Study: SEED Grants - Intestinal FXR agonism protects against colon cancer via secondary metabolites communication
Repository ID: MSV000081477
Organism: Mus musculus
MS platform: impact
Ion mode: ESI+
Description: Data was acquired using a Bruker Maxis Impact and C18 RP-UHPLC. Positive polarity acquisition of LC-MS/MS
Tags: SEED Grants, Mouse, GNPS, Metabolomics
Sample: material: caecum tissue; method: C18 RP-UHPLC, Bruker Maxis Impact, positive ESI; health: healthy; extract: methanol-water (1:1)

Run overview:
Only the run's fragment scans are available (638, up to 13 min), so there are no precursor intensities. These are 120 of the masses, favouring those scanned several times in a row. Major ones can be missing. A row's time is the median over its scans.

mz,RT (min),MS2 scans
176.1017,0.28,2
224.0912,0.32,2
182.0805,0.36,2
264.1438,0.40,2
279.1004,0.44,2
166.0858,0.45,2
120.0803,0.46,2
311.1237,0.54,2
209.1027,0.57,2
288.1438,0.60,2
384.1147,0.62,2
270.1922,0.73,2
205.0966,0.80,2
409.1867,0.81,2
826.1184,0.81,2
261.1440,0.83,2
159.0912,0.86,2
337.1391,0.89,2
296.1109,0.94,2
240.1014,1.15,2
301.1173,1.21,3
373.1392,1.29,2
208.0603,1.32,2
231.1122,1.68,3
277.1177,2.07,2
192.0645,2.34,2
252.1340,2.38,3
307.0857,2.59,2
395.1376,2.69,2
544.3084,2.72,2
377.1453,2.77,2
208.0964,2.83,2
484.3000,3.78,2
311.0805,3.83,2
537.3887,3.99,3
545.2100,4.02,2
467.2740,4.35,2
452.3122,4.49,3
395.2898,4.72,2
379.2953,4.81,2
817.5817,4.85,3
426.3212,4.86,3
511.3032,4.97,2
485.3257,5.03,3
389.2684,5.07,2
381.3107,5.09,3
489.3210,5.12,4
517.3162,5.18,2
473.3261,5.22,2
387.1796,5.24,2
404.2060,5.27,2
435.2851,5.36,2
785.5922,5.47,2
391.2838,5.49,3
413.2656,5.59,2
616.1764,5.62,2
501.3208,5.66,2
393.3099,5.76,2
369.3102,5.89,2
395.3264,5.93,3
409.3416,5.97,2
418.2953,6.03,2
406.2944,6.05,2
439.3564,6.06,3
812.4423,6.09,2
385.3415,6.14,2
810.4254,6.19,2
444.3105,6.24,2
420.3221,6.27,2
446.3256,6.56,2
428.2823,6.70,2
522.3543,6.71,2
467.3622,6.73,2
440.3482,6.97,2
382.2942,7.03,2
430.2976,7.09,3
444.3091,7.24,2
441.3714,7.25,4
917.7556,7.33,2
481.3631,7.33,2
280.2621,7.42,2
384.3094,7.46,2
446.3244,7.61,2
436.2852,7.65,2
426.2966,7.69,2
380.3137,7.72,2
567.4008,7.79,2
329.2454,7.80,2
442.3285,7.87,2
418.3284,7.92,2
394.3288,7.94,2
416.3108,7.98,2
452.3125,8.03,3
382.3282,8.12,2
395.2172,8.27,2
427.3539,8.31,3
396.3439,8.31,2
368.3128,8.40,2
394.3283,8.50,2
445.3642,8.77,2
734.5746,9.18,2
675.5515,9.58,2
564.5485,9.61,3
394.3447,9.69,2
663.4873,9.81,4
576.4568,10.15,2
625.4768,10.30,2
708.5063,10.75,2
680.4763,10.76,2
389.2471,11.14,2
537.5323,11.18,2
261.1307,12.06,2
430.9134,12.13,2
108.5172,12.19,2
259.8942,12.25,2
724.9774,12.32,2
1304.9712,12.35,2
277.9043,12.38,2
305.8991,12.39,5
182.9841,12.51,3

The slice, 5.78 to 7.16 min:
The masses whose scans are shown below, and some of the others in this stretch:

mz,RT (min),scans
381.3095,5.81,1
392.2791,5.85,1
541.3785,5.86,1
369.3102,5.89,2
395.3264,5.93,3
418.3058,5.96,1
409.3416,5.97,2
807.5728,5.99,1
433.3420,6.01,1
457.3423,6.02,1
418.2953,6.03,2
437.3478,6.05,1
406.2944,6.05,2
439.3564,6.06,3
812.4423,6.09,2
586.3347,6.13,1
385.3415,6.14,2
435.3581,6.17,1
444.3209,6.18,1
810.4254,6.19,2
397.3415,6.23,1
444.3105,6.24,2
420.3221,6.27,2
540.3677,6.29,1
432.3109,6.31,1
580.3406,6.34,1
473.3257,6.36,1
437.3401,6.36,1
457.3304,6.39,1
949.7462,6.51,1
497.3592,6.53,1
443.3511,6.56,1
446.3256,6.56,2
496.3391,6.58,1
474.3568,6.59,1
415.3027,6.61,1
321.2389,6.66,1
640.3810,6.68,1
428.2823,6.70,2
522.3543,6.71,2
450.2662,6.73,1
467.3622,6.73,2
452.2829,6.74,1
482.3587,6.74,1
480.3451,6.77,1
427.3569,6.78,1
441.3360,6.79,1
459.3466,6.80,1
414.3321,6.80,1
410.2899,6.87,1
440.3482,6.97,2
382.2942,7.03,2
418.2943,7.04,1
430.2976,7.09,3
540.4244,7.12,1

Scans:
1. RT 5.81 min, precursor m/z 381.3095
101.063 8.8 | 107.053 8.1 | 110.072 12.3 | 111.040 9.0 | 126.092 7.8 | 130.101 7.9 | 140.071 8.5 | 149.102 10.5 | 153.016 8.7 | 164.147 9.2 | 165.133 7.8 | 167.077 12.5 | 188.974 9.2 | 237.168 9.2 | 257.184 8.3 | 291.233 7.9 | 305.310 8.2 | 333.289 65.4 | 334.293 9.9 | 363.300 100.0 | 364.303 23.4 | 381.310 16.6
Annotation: Best ion formula, uncertain: C22H41N2O3+.
Peaks: m/z 381.310 C22H41N2O3+ (precursor); m/z 363.300 C22H39N2O2+ loss of H2O; m/z 333.289 C21H37N2O+ loss of CH4O2; m/z 257.184 C13H25N2O3+; m/z 126.092 C7H12NO+

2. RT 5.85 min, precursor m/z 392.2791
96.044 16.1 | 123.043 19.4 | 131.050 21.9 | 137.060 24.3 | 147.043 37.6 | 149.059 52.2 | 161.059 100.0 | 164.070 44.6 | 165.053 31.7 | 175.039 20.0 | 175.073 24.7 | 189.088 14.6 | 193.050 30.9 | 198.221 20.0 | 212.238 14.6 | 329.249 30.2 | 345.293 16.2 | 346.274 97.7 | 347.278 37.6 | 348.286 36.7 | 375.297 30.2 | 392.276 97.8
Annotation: Ion C23H38NO4+, likely [M+H]+ of C23H37NO4; structure open. Likely class: Carboxylic acids and derivatives.
Peaks: m/z 392.276 C23H38NO4+ (precursor); m/z 348.286 C22H38NO2+ loss of CO2; m/z 346.274 C22H36NO2+ loss of CH2O2; m/z 212.238 C14H30N+; m/z 198.221 C13H28N+; m/z 175.039 C10H7O3+; m/z 165.053 C9H9O3+; m/z 164.070 C9H10NO2+; m/z 161.059 C10H9O2+; m/z 149.059 C9H9O2+; m/z 147.043 C9H7O2+; m/z 137.060 C8H9O2+; m/z 123.043 C7H7O2+; m/z 96.044 C5H6NO+
Candidates for C23H37NO4 [M+H]+, with the chance of each: CCCCCCCCCC=CCCCNC(Cc1ccc(O)c(O)c1)C(=O)O (in silico): 16%; something else: 84%

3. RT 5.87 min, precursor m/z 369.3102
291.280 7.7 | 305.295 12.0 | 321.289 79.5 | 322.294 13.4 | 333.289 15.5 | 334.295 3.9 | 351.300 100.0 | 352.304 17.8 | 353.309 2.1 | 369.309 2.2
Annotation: Ion C21H41N2O3+, likely [M+H]+ of C21H40N2O3; structure open.
Peaks: m/z 369.309 C21H41N2O3+ (precursor); m/z 351.300 C21H39N2O2+ loss of H2O; m/z 333.289 C21H37N2O+ loss of 2 H2O; m/z 321.289 C20H37N2O+ loss of CH4O2; m/z 305.295 C20H37N2+ loss of CH2O2 + H2O; m/z 291.280 C19H35N2+ loss of C2H6O3

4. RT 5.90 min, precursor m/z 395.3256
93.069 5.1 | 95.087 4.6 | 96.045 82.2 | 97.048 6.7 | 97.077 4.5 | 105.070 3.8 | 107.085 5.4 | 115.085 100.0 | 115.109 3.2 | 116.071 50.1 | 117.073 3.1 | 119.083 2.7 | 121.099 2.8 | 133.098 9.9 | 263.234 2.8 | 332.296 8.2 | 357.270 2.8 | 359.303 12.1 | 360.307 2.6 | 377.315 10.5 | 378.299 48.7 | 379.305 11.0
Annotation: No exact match. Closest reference: a known compound, CCCCCCCCCCCCCCCCCC(=O)NC(CCCN)C(=O)O ([M+H]+ 399.3581), shifted by -4.0313 (-H4). That gives C23H42N2O3 ([M+H]+). The formula is firmer than the structure.
Peaks: m/z 378.299 C23H40NO3+ loss of NH3; m/z 377.315 C23H41N2O2+ loss of H2O; m/z 359.303 C23H39N2O+ loss of 2 H2O; m/z 133.098 C5H13N2O2+; m/z 116.071 C5H10NO2+; m/z 115.085 C5H11N2O+; m/z 105.070 C8H9+; m/z 93.069 C7H9+

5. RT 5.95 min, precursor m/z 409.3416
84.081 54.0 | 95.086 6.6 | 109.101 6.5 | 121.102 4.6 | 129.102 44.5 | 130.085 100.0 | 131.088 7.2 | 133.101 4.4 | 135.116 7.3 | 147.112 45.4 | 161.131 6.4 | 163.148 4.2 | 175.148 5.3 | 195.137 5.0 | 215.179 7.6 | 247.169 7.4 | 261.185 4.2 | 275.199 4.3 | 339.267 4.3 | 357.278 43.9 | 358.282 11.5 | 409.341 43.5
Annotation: C24H44N2O3, [M+H]+: FA 18:2 amide of lysine or an isomer (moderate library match).
Peaks: m/z 409.341 C24H45N2O3+ (precursor); m/z 215.179 C16H23+; m/z 175.148 C13H19+; m/z 163.148 C12H19+; m/z 161.131 C12H17+; m/z 147.112 C6H15N2O2+; m/z 135.116 C10H15+; m/z 133.101 C10H13+; m/z 130.085 C6H12NO2+; m/z 129.102 C6H13N2O+; m/z 121.102 C9H13+; m/z 109.101 C8H13+; m/z 95.086 C7H11+; m/z 84.081 C5H10N+

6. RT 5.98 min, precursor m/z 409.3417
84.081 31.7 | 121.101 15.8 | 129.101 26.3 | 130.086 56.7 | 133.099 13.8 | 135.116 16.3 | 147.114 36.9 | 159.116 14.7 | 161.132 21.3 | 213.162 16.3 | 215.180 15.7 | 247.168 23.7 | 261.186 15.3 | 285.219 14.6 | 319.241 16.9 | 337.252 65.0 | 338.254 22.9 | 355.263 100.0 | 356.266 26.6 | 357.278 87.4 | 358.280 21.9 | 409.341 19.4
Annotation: Best ion formula, uncertain: C24H45N2O3+.

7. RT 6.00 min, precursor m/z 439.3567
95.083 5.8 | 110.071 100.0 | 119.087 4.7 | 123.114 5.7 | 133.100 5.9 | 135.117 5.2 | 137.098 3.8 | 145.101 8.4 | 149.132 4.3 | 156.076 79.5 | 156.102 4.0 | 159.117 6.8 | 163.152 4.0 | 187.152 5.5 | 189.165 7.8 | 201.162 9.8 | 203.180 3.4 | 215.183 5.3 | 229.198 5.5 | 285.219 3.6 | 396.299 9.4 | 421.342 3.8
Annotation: Composition C30H47O2+; not identified further. A better scan would help confirm this.
Peaks: m/z 201.162 C15H21+; m/z 159.117 C12H15+; m/z 149.132 C11H17+; m/z 145.101 C11H13+; m/z 135.117 C10H15+; m/z 133.100 C10H13+

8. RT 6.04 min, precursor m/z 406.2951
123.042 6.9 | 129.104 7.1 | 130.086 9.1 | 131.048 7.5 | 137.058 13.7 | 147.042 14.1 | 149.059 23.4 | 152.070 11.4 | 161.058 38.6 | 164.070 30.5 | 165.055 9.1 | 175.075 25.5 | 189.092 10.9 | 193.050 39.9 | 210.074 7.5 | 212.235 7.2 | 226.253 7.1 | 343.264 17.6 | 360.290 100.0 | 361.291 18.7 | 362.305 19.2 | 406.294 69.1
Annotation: Ion C24H40NO4+, likely [M+H]+ of C24H39NO4; structure open.
Peaks: m/z 406.294 C24H40NO4+ (precursor); m/z 362.305 C23H40NO2+ loss of CO2; m/z 360.290 C23H38NO2+ loss of CH2O2; m/z 343.264 C23H35O2+ loss of CH5NO2; m/z 226.253 C15H32N+; m/z 212.235 C14H30N+; m/z 210.074 C10H12NO4+; m/z 193.050 C10H9O4+; m/z 189.092 C12H13O2+; m/z 175.075 C11H11O2+; m/z 164.070 C9H10NO2+; m/z 161.058 C10H9O2+; m/z 152.070 C8H10NO2+; m/z 149.059 C9H9O2+; m/z 147.042 C9H7O2+; m/z 137.058 C8H9O2+; m/z 131.048 C9H7O+; m/z 130.086 C6H12NO2+; m/z 123.042 C7H7O2+

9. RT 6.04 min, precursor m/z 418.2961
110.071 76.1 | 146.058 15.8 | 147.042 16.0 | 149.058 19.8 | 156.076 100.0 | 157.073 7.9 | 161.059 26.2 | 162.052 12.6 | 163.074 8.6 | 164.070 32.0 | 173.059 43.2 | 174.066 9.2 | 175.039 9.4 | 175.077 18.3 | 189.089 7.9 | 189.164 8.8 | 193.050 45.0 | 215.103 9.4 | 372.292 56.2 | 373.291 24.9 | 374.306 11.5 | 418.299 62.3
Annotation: Losses from the precursor: CO2 to 374.306, CH2O2 to 372.292.

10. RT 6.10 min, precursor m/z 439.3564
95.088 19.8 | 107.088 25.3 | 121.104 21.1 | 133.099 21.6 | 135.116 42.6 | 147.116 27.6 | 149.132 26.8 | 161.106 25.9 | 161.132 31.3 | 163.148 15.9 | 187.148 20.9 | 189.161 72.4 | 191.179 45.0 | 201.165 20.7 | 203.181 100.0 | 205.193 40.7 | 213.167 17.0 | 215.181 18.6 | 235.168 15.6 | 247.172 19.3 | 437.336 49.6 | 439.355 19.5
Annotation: Composition C30H47O2+; not identified further.

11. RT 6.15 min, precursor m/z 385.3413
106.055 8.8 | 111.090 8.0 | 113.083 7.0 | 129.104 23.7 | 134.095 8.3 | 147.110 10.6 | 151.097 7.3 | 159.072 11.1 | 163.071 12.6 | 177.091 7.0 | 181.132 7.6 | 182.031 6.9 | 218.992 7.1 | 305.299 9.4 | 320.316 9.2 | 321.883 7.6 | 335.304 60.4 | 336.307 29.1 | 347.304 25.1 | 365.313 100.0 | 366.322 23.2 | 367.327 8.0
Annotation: Composition C22H45N2O3+; not identified further. A better scan would help confirm this.

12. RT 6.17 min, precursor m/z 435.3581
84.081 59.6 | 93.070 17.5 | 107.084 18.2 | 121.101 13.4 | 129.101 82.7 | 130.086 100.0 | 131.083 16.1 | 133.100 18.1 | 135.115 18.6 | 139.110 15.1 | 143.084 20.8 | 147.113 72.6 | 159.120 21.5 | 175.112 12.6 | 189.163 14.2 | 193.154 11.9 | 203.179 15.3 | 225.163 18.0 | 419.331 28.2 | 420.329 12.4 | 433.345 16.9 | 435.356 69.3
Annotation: Ion C26H47N2O3+, likely [M+H]+ of C26H46N2O3; structure open.
Peaks: m/z 435.356 C26H47N2O3+ (precursor); m/z 225.163 C17H21+; m/z 203.179 C15H23+; m/z 193.154 C8H21N2O3+; m/z 189.163 C14H21+; m/z 175.112 C12H15O+; m/z 147.113 C6H15N2O2+; m/z 143.084 C11H11+; m/z 139.110 C9H15O+; m/z 135.115 C10H15+; m/z 133.100 C10H13+; m/z 130.086 C6H12NO2+; m/z 129.101 C6H13N2O+; m/z 121.101 C9H13+; m/z 107.084 C8H11+; m/z 93.070 C7H9+; m/z 84.081 C5H10N+

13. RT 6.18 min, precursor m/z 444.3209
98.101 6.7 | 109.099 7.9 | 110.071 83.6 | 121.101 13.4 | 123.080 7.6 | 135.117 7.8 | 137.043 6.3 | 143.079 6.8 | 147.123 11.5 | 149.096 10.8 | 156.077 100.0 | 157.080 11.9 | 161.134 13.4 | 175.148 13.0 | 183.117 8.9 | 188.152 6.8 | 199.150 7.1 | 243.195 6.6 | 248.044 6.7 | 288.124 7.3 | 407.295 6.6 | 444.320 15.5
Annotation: Ion C26H42N3O3+, likely [M+H]+ of C26H41N3O3; structure open. Likely class: Carboxylic acids and derivatives.
Peaks: m/z 444.320 C26H42N3O3+ (precursor); m/z 243.195 C14H27O3+; m/z 183.117 C14H15+; m/z 175.148 C13H19+; m/z 156.077 C6H10N3O2+; m/z 149.096 C10H13O+; m/z 135.117 C10H15+; m/z 123.080 C8H11O+; m/z 121.101 C9H13+; m/z 110.071 C5H8N3+
Candidates for C26H41N3O3 [M+H]+, with the chance of each: His-C20:3, CCCCCC=CCC=CCC=CCCCCCCC(=O)NC(Cc1ncc[nH]1)C(=O)O: 21%; something else: 79%

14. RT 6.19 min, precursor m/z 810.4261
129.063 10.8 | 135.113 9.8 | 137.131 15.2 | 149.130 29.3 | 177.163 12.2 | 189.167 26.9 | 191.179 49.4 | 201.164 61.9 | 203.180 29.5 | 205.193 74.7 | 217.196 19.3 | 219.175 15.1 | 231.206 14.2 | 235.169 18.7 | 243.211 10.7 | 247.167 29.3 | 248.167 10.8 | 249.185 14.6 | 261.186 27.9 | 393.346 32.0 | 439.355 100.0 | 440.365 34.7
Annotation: Best ion formula, uncertain: C41H64NO15+.
Peaks: m/z 439.355 C30H47O2+; m/z 393.346 C29H45+; m/z 249.185 C16H25O2+; m/z 247.167 C16H23O2+; m/z 243.211 C18H27+; m/z 235.169 C15H23O2+; m/z 217.196 C16H25+; m/z 205.193 C15H25+; m/z 201.164 C15H21+; m/z 191.179 C14H23+; m/z 177.163 C13H21+; m/z 149.130 C11H17+; m/z 137.131 C10H17+
Candidates for C41H60O15 [M+NH4]+, with the chance of each: Betavulgaroside II, CC1(C)CCC2(C(=O)O)CCC3(C)C(=CCC4C5(C)CCC(OC6OC(C(=O)O)C7OC(O)(C(=O)O)C(OCC(=O)O)OC7C6O)C(C)(C)C5CCC43C)C2C1: 19%; CC1(C)CCC2(C(=O)OC3OC(C(=O)O)C(O)C(O)C3O)CCC3(C)C(=CCC4C5(C)CCC(OC6OC(C(=O)O)C(=O)OC6O)C(C)(C)C5CCC43C)C2C1 (in silico): 3%; something else: 78%

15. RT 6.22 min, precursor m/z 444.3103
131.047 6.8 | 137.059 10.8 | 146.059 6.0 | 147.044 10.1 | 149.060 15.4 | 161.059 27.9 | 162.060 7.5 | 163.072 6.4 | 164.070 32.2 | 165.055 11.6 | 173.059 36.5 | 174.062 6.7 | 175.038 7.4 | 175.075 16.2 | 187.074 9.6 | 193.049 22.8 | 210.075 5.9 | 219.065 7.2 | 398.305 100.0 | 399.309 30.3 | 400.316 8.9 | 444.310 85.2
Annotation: Composition C27H42NO4+; not identified further.
Peaks: m/z 444.310 C27H42NO4+ (precursor); m/z 400.316 C26H42NO2+ loss of CO2; m/z 398.305 C26H40NO2+ loss of CH2O2; m/z 219.065 C12H11O4+; m/z 210.075 C10H12NO4+; m/z 193.049 C10H9O4+; m/z 187.074 C12H11O2+; m/z 175.075 C11H11O2+; m/z 175.038 C10H7O3+; m/z 173.059 C11H9O2+; m/z 165.055 C9H9O3+; m/z 164.070 C9H10NO2+; m/z 161.059 C10H9O2+; m/z 149.060 C9H9O2+; m/z 147.044 C9H7O2+; m/z 146.059 C9H8NO+; m/z 137.059 C8H9O2+

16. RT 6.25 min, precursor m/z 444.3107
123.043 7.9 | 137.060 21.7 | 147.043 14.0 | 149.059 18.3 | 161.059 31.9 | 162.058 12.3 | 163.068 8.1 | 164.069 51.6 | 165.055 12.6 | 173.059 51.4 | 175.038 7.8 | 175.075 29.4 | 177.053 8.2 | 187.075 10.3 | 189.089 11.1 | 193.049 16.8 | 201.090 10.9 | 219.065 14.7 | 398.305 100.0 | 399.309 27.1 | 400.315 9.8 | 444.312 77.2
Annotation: Ion C27H42NO4+, likely [M+H]+ of C27H41NO4; structure open.
Peaks: m/z 444.312 C27H42NO4+ (precursor); m/z 398.305 C26H40NO2+ loss of CH2O2; m/z 219.065 C12H11O4+; m/z 201.090 C13H13O2+; m/z 193.049 C10H9O4+; m/z 189.089 C12H13O2+; m/z 187.075 C12H11O2+; m/z 177.053 C10H9O3+; m/z 175.075 C11H11O2+; m/z 175.038 C10H7O3+; m/z 173.059 C11H9O2+; m/z 165.055 C9H9O3+; m/z 164.069 C9H10NO2+; m/z 161.059 C10H9O2+; m/z 149.059 C9H9O2+; m/z 147.043 C9H7O2+; m/z 137.060 C8H9O2+; m/z 123.043 C7H7O2+
Candidates for C27H41NO4 [M+H]+, with the chance of each: CCC=CCC=CCC=CCCCCCCCCNC(Cc1ccc(O)c(O)c1)C(=O)O (in silico): 19%; something else: 81%

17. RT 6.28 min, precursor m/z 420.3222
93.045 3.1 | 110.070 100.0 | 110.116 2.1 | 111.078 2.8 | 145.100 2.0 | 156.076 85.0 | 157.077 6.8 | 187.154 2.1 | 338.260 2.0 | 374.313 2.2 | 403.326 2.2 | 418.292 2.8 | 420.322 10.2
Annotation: A weak lead: FA 18:1 amide of histidine, C24H41N3O3, [M+H]+.
Peaks: m/z 420.322 C24H42N3O3+ (precursor); m/z 156.076 C6H10N3O2+; m/z 110.070 C5H8N3+

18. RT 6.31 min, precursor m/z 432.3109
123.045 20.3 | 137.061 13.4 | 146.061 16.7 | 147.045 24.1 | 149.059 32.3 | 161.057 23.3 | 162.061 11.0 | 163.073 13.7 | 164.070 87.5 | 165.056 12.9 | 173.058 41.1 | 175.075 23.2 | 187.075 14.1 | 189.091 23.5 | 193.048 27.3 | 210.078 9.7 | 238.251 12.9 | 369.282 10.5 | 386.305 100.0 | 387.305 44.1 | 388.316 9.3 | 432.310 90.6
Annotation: Composition C26H42NO4+; not identified further.
Peaks: m/z 388.316 C25H42NO2+ loss of CO2; m/z 386.305 C25H40NO2+ loss of CH2O2; m/z 238.251 C16H32N+; m/z 193.048 C10H9O4+; m/z 189.091 C12H13O2+; m/z 187.075 C12H11O2+; m/z 175.075 C11H11O2+; m/z 173.058 C11H9O2+; m/z 164.070 C9H10NO2+; m/z 163.073 C10H11O2+; m/z 149.059 C9H9O2+; m/z 147.045 C9H7O2+; m/z 123.045 C7H7O2+

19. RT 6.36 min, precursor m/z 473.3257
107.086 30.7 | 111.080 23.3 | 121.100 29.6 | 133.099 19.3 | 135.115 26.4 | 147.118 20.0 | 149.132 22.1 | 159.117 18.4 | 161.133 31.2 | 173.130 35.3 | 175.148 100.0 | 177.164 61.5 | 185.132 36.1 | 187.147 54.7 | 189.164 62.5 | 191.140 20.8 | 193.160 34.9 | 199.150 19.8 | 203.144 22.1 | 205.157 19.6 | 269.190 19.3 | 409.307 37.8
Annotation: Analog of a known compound (C=C(C)C1CCC2(C(=O)O)CCC3(C)C(CCC4C5(C)CCC(=O)C(C)(C)C5C(O)CC43C)C12); mass difference +1.9793, +O -CH2. Formula C29H44O5, [M+H]+. The formula is firmer than the structure.
Peaks: m/z 409.307 C28H41O2+ loss of CH2O2 + H2O; m/z 205.157 C14H21O+; m/z 203.144 C14H19O+; m/z 189.164 C14H21+; m/z 187.147 C14H19+; m/z 185.132 C14H17+; m/z 177.164 C13H21+; m/z 175.148 C13H19+; m/z 173.130 C13H17+; m/z 161.133 C12H17+; m/z 159.117 C12H15+; m/z 149.132 C11H17+; m/z 135.115 C10H15+; m/z 121.100 C9H13+; m/z 111.080 C7H11O+; m/z 107.086 C8H11+

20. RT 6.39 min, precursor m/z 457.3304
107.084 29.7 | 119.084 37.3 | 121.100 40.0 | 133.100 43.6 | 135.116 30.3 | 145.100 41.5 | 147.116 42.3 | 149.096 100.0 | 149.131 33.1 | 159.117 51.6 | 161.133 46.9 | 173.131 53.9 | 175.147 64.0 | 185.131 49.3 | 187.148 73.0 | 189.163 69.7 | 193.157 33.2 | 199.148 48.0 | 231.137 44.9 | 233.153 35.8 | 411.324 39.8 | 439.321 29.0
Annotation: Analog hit: Maslinic acid | CC1(C)CCC2(C(=O)O)CCC3(C)C(=CCC4C5(C)CC(O)C(O)C(C)(C)C5CCC43C)C2C1 | [M+H-H2O]+ | delta +1.9793 | +O -CH2. That gives C29H45O4+. The scaffold is a hypothesis.
Peaks: m/z 439.321 C29H43O3+ loss of H2O; m/z 411.324 C28H43O2+ loss of CH2O2; m/z 199.148 C15H19+; m/z 193.157 C13H21O+; m/z 189.163 C14H21+; m/z 187.148 C14H19+; m/z 185.131 C14H17+; m/z 175.147 C13H19+; m/z 173.131 C13H17+; m/z 161.133 C12H17+; m/z 159.117 C12H15+; m/z 149.131 C11H17+; m/z 149.096 C10H13O+; m/z 147.116 C11H15+; m/z 145.100 C11H13+; m/z 135.116 C10H15+; m/z 133.100 C10H13+; m/z 121.100 C9H13+; m/z 119.084 C9H11+; m/z 107.084 C8H11+

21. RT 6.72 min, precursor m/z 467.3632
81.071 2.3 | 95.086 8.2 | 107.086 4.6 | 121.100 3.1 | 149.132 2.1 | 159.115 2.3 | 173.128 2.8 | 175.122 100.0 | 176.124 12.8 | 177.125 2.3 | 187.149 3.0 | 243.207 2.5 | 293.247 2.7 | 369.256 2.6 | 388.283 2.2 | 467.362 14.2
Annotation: Best ion formula, uncertain: C30H47N2O2+.
Peaks: m/z 467.362 C30H47N2O2+ (precursor); m/z 175.122 C11H15N2+; m/z 107.086 C8H11+; m/z 95.086 C7H11+

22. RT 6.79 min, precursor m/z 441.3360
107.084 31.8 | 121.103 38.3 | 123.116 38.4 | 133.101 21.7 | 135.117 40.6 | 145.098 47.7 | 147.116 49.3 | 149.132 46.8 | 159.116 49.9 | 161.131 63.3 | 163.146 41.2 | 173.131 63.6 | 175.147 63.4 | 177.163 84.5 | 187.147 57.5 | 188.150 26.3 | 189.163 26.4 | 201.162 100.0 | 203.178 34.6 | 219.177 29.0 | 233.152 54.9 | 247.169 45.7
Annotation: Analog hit: Betulonic acid | C=C(C)C1CCC2(C(=O)O)CCC3(C)C(CCC4C5(C)CCC(=O)C(C)(C)C5CCC43C)C12 | [M+H]+ | delta -14.0157 | -CH2. Likely C29H44O3, observed as [M+H]+. Treat the relationship as a lead only.
Peaks: m/z 233.152 C15H21O2+; m/z 203.178 C15H23+; m/z 201.162 C15H21+; m/z 189.163 C14H21+; m/z 187.147 C14H19+; m/z 177.163 C13H21+; m/z 175.147 C13H19+; m/z 173.131 C13H17+; m/z 161.131 C12H17+; m/z 159.116 C12H15+; m/z 149.132 C11H17+; m/z 147.116 C11H15+; m/z 135.117 C10H15+; m/z 133.101 C10H13+; m/z 123.116 C9H15+; m/z 107.084 C8H11+

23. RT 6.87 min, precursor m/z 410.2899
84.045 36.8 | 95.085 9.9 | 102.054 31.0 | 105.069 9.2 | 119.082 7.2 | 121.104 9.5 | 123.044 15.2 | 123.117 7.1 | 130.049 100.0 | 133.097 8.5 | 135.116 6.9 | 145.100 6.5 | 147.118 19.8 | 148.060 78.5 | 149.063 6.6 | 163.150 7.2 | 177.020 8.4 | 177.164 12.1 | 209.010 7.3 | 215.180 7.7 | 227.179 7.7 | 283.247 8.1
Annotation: Ion C23H40NO5+, likely [M+H]+ of C23H39NO5; structure open. Likely class: Carboxylic acids and derivatives.
Peaks: m/z 215.180 C16H23+; m/z 177.164 C13H21+; m/z 148.060 C5H10NO4+; m/z 145.100 C11H13+; m/z 135.116 C10H15+; m/z 130.049 C5H8NO3+; m/z 123.117 C9H15+; m/z 123.044 C7H7O2+; m/z 105.069 C8H9+; m/z 102.054 C4H8NO2+; m/z 95.085 C7H11+; m/z 84.045 C4H6NO+

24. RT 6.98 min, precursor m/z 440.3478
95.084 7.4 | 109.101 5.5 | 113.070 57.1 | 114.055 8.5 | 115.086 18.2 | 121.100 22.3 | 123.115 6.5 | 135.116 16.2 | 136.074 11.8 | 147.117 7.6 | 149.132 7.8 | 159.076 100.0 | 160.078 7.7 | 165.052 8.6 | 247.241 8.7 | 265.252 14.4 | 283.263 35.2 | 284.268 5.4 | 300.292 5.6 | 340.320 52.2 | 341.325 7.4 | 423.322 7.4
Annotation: Ion C24H46N3O4+, likely [M+H]+ of C24H45N3O4; structure open. Likely class: Carboxylic acids and derivatives.
Peaks: m/z 423.322 C24H43N2O4+ loss of NH3; m/z 340.320 C21H42NO2+; m/z 283.263 C18H35O2+; m/z 265.252 C18H33O+; m/z 247.241 C18H31+; m/z 159.076 C6H11N2O3+; m/z 149.132 C11H17+; m/z 147.117 C11H15+; m/z 136.074 C8H10NO+; m/z 135.116 C10H15+; m/z 123.115 C9H15+; m/z 121.100 C9H13+; m/z 115.086 C5H11N2O+; m/z 114.055 C5H8NO2+; m/z 113.070 C5H9N2O+; m/z 109.101 C8H13+; m/z 95.084 C7H11+

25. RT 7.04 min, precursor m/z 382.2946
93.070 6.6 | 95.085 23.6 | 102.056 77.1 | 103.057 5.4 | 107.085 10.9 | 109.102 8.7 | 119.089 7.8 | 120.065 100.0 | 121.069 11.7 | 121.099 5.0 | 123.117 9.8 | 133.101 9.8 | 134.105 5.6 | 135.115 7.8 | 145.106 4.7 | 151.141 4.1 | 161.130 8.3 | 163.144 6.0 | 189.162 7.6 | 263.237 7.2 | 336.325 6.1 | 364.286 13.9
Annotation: C22H39NO4, [M+H]+: FA 18:2 amide of threonine or an isomer (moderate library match).
Peaks: m/z 263.237 C18H31O+; m/z 189.162 C14H21+; m/z 161.130 C12H17+; m/z 135.115 C10H15+; m/z 133.101 C10H13+; m/z 123.117 C9H15+; m/z 120.065 C4H10NO3+; m/z 109.102 C8H13+; m/z 107.085 C8H11+; m/z 102.056 C4H8NO2+; m/z 95.085 C7H11+; m/z 93.070 C7H9+

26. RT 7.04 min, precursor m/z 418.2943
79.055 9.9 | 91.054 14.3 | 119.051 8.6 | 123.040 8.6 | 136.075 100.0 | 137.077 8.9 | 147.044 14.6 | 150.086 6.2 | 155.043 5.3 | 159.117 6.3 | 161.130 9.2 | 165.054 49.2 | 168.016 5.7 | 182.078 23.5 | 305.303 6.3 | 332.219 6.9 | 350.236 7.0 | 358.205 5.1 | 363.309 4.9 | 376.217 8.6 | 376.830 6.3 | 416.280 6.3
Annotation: C25H39NO4, [M+H]+: FA 16:1 amide of tyrosine or an isomer (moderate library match). Class: N-acyl amide.
Peaks: m/z 165.054 C9H9O3+; m/z 147.044 C9H7O2+; m/z 136.075 C8H10NO+; m/z 91.054 C7H7+

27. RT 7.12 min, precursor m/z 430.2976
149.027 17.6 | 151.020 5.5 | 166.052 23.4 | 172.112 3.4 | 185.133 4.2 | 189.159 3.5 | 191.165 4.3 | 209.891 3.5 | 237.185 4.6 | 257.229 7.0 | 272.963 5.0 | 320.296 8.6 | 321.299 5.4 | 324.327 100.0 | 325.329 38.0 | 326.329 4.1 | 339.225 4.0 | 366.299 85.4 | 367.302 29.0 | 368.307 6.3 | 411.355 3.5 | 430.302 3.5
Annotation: Ion C23H44NO4S+, likely [M+H]+ of C23H43NO4S; structure open. Likely class: Carboxylic acids and derivatives.
Peaks: m/z 366.299 C22H40NO3+ loss of CH4OS; m/z 324.327 C21H42NO+; m/z 320.296 C21H38NO+; m/z 257.229 C16H33S+; m/z 237.185 C15H25O2+; m/z 185.133 C14H17+; m/z 166.052 C5H12NO3S+; m/z 151.020 C8H7OS+

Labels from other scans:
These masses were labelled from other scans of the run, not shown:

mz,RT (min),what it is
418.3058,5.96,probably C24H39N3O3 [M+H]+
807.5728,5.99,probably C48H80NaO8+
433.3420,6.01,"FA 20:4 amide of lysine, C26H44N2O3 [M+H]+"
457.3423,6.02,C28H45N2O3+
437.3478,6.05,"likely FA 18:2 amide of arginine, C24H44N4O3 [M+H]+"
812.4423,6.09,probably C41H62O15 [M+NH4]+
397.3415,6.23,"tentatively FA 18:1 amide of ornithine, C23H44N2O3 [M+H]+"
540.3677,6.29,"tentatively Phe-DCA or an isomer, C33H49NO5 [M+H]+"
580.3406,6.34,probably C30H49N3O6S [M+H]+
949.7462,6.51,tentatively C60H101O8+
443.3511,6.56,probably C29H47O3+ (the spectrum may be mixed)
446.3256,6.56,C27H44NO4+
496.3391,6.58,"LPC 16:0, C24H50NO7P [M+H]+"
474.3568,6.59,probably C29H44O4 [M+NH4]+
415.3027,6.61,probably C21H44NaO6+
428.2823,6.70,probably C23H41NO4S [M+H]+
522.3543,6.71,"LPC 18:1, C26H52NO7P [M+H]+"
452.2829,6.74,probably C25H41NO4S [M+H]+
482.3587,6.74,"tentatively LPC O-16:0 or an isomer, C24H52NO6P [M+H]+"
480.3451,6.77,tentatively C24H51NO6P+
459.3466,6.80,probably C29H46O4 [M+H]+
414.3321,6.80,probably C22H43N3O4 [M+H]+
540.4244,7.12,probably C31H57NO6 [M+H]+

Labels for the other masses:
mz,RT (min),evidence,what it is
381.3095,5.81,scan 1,tentatively C22H41N2O3+
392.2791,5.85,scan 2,probably C23H37NO4 [M+H]+
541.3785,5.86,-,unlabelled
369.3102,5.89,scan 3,probably C21H40N2O3 [M+H]+
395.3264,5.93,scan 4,probably C23H42N2O3 [M+H]+
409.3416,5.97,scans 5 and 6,"tentatively FA 18:2 amide of lysine or an isomer, C24H44N2O3 [M+H]+"
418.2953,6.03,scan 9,unlabelled
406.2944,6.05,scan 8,probably C24H39NO4 [M+H]+
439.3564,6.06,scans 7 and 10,probably C30H47O2+
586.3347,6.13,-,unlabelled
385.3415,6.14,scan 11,probably C22H45N2O3+
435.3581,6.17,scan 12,probably C26H46N2O3 [M+H]+
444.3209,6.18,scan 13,probably C26H41N3O3 [M+H]+
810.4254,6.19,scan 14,tentatively C41H64NO15+
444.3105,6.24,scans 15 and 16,probably C27H41NO4 [M+H]+
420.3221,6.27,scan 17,"tentatively FA 18:1 amide of histidine, C24H41N3O3 [M+H]+"
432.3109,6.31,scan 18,C26H42NO4+
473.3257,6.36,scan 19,probably C29H44O5 [M+H]+
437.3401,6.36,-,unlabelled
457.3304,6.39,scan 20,C29H45O4+
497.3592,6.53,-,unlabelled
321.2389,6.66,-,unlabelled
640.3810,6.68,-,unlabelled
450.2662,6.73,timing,probably [M+Na]+ of the molecule that gives 428.2823 (C23H41NO4S)
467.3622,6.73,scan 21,tentatively C30H47N2O2+
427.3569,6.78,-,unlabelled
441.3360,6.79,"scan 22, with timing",probably [M+H-H2O]+ of the molecule that gives 459.3466 (C29H46O4)
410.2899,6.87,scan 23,probably C23H39NO5 [M+H]+
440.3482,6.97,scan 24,probably C24H45N3O4 [M+H]+
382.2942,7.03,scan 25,"tentatively FA 18:2 amide of threonine or an isomer, C22H39NO4 [M+H]+"
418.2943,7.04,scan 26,"tentatively FA 16:1 amide of tyrosine or an isomer, C25H39NO4 [M+H]+"
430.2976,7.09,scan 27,probably C23H43NO4S [M+H]+

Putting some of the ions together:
- At 6.70 min, 2 masses probably come from one molecule, C23H41NO4S: 428.2823 [M+H]+ and 450.2662 [M+Na]+.
- At 6.80 min, 2 masses probably come from one molecule, C29H46O4: 459.3466 [M+H]+ and 441.3360 [M+H-H2O]+.